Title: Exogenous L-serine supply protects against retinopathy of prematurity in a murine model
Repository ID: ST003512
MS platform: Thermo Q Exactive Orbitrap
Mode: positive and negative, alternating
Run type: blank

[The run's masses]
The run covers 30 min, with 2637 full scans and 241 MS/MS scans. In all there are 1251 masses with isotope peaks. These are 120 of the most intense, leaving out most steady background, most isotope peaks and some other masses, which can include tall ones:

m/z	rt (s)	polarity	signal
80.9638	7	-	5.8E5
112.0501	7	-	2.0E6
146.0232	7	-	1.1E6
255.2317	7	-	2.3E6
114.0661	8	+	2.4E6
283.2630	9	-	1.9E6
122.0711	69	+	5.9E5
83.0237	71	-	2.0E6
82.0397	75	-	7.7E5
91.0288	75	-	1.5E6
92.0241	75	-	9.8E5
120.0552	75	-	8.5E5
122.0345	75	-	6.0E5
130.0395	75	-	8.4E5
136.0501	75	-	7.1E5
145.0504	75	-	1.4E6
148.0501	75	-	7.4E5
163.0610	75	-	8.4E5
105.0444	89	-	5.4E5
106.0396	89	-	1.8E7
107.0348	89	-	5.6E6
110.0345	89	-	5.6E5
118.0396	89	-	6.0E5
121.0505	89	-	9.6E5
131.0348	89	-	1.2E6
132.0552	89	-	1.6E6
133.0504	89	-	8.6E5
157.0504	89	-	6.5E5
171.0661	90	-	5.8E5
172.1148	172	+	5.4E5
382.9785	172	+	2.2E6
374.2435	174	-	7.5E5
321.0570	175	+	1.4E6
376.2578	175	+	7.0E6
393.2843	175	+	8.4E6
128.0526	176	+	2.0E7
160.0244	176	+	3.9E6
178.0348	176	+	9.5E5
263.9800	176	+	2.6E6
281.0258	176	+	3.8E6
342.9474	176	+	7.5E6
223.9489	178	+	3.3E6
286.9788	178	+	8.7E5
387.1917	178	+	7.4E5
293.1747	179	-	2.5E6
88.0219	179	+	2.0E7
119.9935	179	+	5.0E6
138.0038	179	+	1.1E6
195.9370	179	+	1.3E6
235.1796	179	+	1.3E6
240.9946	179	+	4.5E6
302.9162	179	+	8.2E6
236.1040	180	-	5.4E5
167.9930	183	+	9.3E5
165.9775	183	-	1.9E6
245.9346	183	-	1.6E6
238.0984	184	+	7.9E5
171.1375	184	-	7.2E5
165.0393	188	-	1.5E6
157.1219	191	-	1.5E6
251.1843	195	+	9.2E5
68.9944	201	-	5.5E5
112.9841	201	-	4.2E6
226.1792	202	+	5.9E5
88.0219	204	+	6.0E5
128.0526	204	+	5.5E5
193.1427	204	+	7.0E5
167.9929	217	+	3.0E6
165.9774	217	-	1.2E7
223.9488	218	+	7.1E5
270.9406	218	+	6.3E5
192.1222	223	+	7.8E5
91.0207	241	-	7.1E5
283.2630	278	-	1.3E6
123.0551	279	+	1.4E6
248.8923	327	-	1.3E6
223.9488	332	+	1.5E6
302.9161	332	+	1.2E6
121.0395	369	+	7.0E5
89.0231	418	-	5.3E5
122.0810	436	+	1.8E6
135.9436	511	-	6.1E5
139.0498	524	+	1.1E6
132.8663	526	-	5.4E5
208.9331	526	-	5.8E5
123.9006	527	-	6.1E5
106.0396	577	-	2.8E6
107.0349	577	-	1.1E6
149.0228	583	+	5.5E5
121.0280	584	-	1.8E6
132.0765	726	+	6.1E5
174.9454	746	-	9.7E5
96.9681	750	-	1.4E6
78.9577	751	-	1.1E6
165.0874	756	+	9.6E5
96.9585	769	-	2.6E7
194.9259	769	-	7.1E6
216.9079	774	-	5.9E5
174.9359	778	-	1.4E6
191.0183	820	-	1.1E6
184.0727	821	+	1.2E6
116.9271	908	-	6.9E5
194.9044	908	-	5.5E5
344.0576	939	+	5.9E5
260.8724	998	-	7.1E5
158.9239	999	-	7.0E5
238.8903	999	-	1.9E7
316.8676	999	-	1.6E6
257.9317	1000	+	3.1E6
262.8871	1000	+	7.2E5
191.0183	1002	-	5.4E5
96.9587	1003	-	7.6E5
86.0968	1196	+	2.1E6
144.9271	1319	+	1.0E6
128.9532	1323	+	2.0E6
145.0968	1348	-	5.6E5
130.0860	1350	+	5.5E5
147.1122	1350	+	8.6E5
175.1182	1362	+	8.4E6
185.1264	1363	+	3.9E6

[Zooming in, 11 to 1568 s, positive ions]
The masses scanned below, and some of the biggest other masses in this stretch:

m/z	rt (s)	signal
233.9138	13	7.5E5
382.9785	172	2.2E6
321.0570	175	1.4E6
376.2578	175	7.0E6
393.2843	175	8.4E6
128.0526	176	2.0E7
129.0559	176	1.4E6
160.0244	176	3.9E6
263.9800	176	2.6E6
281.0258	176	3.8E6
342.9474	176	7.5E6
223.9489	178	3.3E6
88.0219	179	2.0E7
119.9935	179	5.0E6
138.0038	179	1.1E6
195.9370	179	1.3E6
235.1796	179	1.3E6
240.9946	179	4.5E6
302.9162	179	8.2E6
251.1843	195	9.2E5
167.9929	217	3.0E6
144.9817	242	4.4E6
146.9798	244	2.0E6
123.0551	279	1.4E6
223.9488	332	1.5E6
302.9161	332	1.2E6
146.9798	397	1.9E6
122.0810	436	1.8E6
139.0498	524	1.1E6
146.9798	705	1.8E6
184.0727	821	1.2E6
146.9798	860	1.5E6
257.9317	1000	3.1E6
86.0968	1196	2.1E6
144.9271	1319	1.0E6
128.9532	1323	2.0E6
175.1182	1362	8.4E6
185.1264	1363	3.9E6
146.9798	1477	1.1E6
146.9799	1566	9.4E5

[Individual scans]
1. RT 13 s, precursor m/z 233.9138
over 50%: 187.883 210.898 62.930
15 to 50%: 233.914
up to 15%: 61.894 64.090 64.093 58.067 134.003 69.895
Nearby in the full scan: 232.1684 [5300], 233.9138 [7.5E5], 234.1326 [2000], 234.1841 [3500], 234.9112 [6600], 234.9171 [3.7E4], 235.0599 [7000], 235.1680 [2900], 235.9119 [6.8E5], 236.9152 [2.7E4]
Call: Reads as inorganic or metal-containing ion.

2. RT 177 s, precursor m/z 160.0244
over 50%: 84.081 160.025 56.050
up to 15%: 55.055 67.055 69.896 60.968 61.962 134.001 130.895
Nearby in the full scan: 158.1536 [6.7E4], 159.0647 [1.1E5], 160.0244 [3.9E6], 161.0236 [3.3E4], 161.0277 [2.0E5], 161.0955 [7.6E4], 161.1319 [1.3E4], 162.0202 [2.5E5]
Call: Candidate ion formulas, none certain: C6H10NS2+ 0.90. Under C6H10NS2+: assigned product ions: 84.081 C5H10N+, 67.055 C5H7+, 56.050 C3H6N+, 55.055 C4H7+.

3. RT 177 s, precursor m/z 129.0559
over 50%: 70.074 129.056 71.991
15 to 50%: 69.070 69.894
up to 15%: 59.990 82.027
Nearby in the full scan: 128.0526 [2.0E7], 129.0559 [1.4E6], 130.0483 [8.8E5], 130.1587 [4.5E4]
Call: Composition C6H10NS+; not identified further. What was isolated is the M+1 isotope of that ion.

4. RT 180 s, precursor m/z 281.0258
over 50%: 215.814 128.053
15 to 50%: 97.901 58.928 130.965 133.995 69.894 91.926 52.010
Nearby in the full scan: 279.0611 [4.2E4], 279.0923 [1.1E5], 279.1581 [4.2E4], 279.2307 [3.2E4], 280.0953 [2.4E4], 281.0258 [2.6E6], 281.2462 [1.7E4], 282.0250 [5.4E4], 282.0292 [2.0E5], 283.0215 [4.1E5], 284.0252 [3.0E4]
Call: Reads as inorganic or metal-containing ion.

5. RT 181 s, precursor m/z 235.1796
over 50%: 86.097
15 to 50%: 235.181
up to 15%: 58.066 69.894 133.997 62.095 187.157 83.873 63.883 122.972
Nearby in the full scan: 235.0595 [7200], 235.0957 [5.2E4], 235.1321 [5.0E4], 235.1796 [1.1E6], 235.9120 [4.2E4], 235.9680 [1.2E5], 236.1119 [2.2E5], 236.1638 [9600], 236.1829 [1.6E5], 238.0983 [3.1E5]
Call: Ion C14H23N2O+, likely [M+H]+ of C14H22N2O; structure open. A better scan would help confirm this.
Fragment ions: 235.181 = precursor; 86.097 = C5H12N+; 58.066 = C3H8N+

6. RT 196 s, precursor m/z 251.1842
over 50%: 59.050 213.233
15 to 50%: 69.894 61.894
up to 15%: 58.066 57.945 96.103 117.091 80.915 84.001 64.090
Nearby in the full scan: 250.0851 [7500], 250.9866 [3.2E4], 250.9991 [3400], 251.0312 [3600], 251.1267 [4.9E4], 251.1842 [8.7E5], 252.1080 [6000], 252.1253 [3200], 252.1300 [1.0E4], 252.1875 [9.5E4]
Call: Tentatively Tetrapropylene glycol, CC(O)COC(C)COC(C)COC(C)CO (C12H26O5, [M+H]+). Much of the strong signal is not assigned to this ion.

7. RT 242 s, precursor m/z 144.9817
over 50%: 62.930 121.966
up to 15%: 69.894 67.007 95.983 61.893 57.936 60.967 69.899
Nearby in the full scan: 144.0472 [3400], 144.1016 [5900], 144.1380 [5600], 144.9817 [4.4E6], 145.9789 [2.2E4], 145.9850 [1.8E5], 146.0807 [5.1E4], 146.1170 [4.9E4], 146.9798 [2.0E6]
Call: Reads as inorganic or metal-containing ion.

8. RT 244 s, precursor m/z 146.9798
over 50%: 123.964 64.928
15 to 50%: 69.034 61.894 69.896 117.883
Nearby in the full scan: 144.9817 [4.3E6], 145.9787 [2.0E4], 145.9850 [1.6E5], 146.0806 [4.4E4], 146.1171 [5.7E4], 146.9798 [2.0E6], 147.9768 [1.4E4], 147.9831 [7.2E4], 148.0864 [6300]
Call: Reads as inorganic or metal-containing ion.

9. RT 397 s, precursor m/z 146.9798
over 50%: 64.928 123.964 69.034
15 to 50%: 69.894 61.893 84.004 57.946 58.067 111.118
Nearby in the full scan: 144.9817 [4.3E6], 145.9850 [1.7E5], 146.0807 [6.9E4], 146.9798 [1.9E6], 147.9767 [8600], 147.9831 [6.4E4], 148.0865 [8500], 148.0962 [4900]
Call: Reads as inorganic or metal-containing ion.

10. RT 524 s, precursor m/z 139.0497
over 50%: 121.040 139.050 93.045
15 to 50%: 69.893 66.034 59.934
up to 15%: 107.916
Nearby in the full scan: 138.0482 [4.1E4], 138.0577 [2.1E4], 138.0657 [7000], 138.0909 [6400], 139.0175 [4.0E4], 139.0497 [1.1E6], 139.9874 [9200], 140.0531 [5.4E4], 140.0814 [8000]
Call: Tentatively Urocanic acid, O=C(O)C=Cc1cnc[nH]1 (C6H6N2O2, [M+H]+).
Fragment ions: 139.050 = precursor; 121.040 = C6H5N2O+ (loss of H2O); 93.045 = C5H5N2+ (loss of CH2O2); 66.034 = C4H4N+ (loss of C2H3NO2)
Structure candidates for C6H6N2O2 [M+H]+, most likely first: Urocanic acid, O=C(O)C=Cc1cnc[nH]1 0.54; 2-aminonicotinic acid, Nc1ncccc1C(=O)O 0.09; not listed 0.37

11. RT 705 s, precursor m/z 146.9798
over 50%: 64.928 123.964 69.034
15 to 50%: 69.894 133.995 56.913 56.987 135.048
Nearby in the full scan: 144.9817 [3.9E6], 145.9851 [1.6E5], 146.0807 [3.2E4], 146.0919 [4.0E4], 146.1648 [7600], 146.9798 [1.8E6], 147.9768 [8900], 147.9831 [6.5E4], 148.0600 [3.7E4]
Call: Reads as inorganic or metal-containing ion.

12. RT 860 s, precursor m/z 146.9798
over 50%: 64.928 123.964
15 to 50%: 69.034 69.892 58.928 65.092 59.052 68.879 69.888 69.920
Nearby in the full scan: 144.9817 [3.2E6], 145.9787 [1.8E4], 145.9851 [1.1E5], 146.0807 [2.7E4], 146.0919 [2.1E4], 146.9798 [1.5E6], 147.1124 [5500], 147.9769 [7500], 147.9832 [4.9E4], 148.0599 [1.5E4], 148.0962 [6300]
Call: Reads as inorganic or metal-containing ion.

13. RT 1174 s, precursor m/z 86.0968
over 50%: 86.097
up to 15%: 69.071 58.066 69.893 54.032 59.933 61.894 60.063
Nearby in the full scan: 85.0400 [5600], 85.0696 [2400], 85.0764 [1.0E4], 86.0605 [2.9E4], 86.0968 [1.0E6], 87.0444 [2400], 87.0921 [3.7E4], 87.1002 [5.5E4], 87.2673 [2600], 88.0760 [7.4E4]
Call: Best ion formula, uncertain: C5H12N+.
Fragment ions: 86.097 = precursor; 69.071 = C5H9+ (loss of NH3); 58.066 = C3H8N+ (loss of C2H4)
Structure candidates for C5H11N [M+H]+, most likely first: Piperidine, C1CCNCC1 0.12; 3-methylbut-3-en-2-amine, C=C(C)C(C)N 0.06; 3-methylbut-1-en-1-amine, CC(C)C=CN 0.05; 3-methylbutan-2-imine, CC(=N)C(C)C 0.04; Cyclopentylamine, NC1CCCC1 0.03; not listed 0.70

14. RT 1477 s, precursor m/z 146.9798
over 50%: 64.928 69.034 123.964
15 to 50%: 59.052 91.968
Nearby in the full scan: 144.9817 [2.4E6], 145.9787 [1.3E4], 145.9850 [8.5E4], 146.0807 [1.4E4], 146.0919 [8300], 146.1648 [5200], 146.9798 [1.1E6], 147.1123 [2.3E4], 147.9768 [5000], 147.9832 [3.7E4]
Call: Reads as inorganic or metal-containing ion.

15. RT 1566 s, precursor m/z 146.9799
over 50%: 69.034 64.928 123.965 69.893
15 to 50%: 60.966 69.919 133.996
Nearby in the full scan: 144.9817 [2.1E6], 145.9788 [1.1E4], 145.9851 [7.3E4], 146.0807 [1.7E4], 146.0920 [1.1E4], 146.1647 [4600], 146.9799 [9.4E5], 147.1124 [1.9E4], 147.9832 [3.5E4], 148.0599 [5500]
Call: Reads as inorganic or metal-containing ion.

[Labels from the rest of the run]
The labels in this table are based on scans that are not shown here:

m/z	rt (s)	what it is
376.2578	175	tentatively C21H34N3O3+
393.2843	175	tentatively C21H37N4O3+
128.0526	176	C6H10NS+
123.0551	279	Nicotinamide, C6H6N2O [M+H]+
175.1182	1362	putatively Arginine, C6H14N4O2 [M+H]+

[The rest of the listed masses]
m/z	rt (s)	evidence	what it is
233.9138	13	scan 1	probably an inorganic or metal-containing ion
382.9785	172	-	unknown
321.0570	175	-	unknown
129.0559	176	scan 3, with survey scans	probably an isotope peak of 128.0526
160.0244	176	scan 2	unknown
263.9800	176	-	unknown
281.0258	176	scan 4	probably an inorganic or metal-containing ion
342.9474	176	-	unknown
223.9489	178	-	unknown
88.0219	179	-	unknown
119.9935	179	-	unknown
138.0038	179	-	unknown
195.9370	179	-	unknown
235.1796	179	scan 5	probably C14H22N2O [M+H]+
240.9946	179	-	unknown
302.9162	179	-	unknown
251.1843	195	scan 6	tentatively Tetrapropylene glycol, C12H26O5 [M+H]+ (the spectrum may be mixed), usually a lab contaminant
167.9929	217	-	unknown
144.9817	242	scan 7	probably an inorganic or metal-containing ion
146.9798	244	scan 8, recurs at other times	probably an inorganic or metal-containing ion (perhaps background, or a peak's tail)
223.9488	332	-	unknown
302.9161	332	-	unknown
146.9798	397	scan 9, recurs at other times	probably an inorganic or metal-containing ion (perhaps background, or a peak's tail)
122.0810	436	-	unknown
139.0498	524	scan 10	tentatively Urocanic acid, C6H6N2O2 [M+H]+
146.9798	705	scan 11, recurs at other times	probably an inorganic or metal-containing ion (perhaps background, or a peak's tail)
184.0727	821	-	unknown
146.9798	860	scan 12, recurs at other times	probably an inorganic or metal-containing ion (perhaps background, or a peak's tail)
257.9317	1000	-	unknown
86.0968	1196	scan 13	tentatively C5H12N+
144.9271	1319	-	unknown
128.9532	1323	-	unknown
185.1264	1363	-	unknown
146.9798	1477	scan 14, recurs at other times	probably an inorganic or metal-containing ion (perhaps background, or a peak's tail)
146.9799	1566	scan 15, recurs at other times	probably an inorganic or metal-containing ion (perhaps background, or a peak's tail)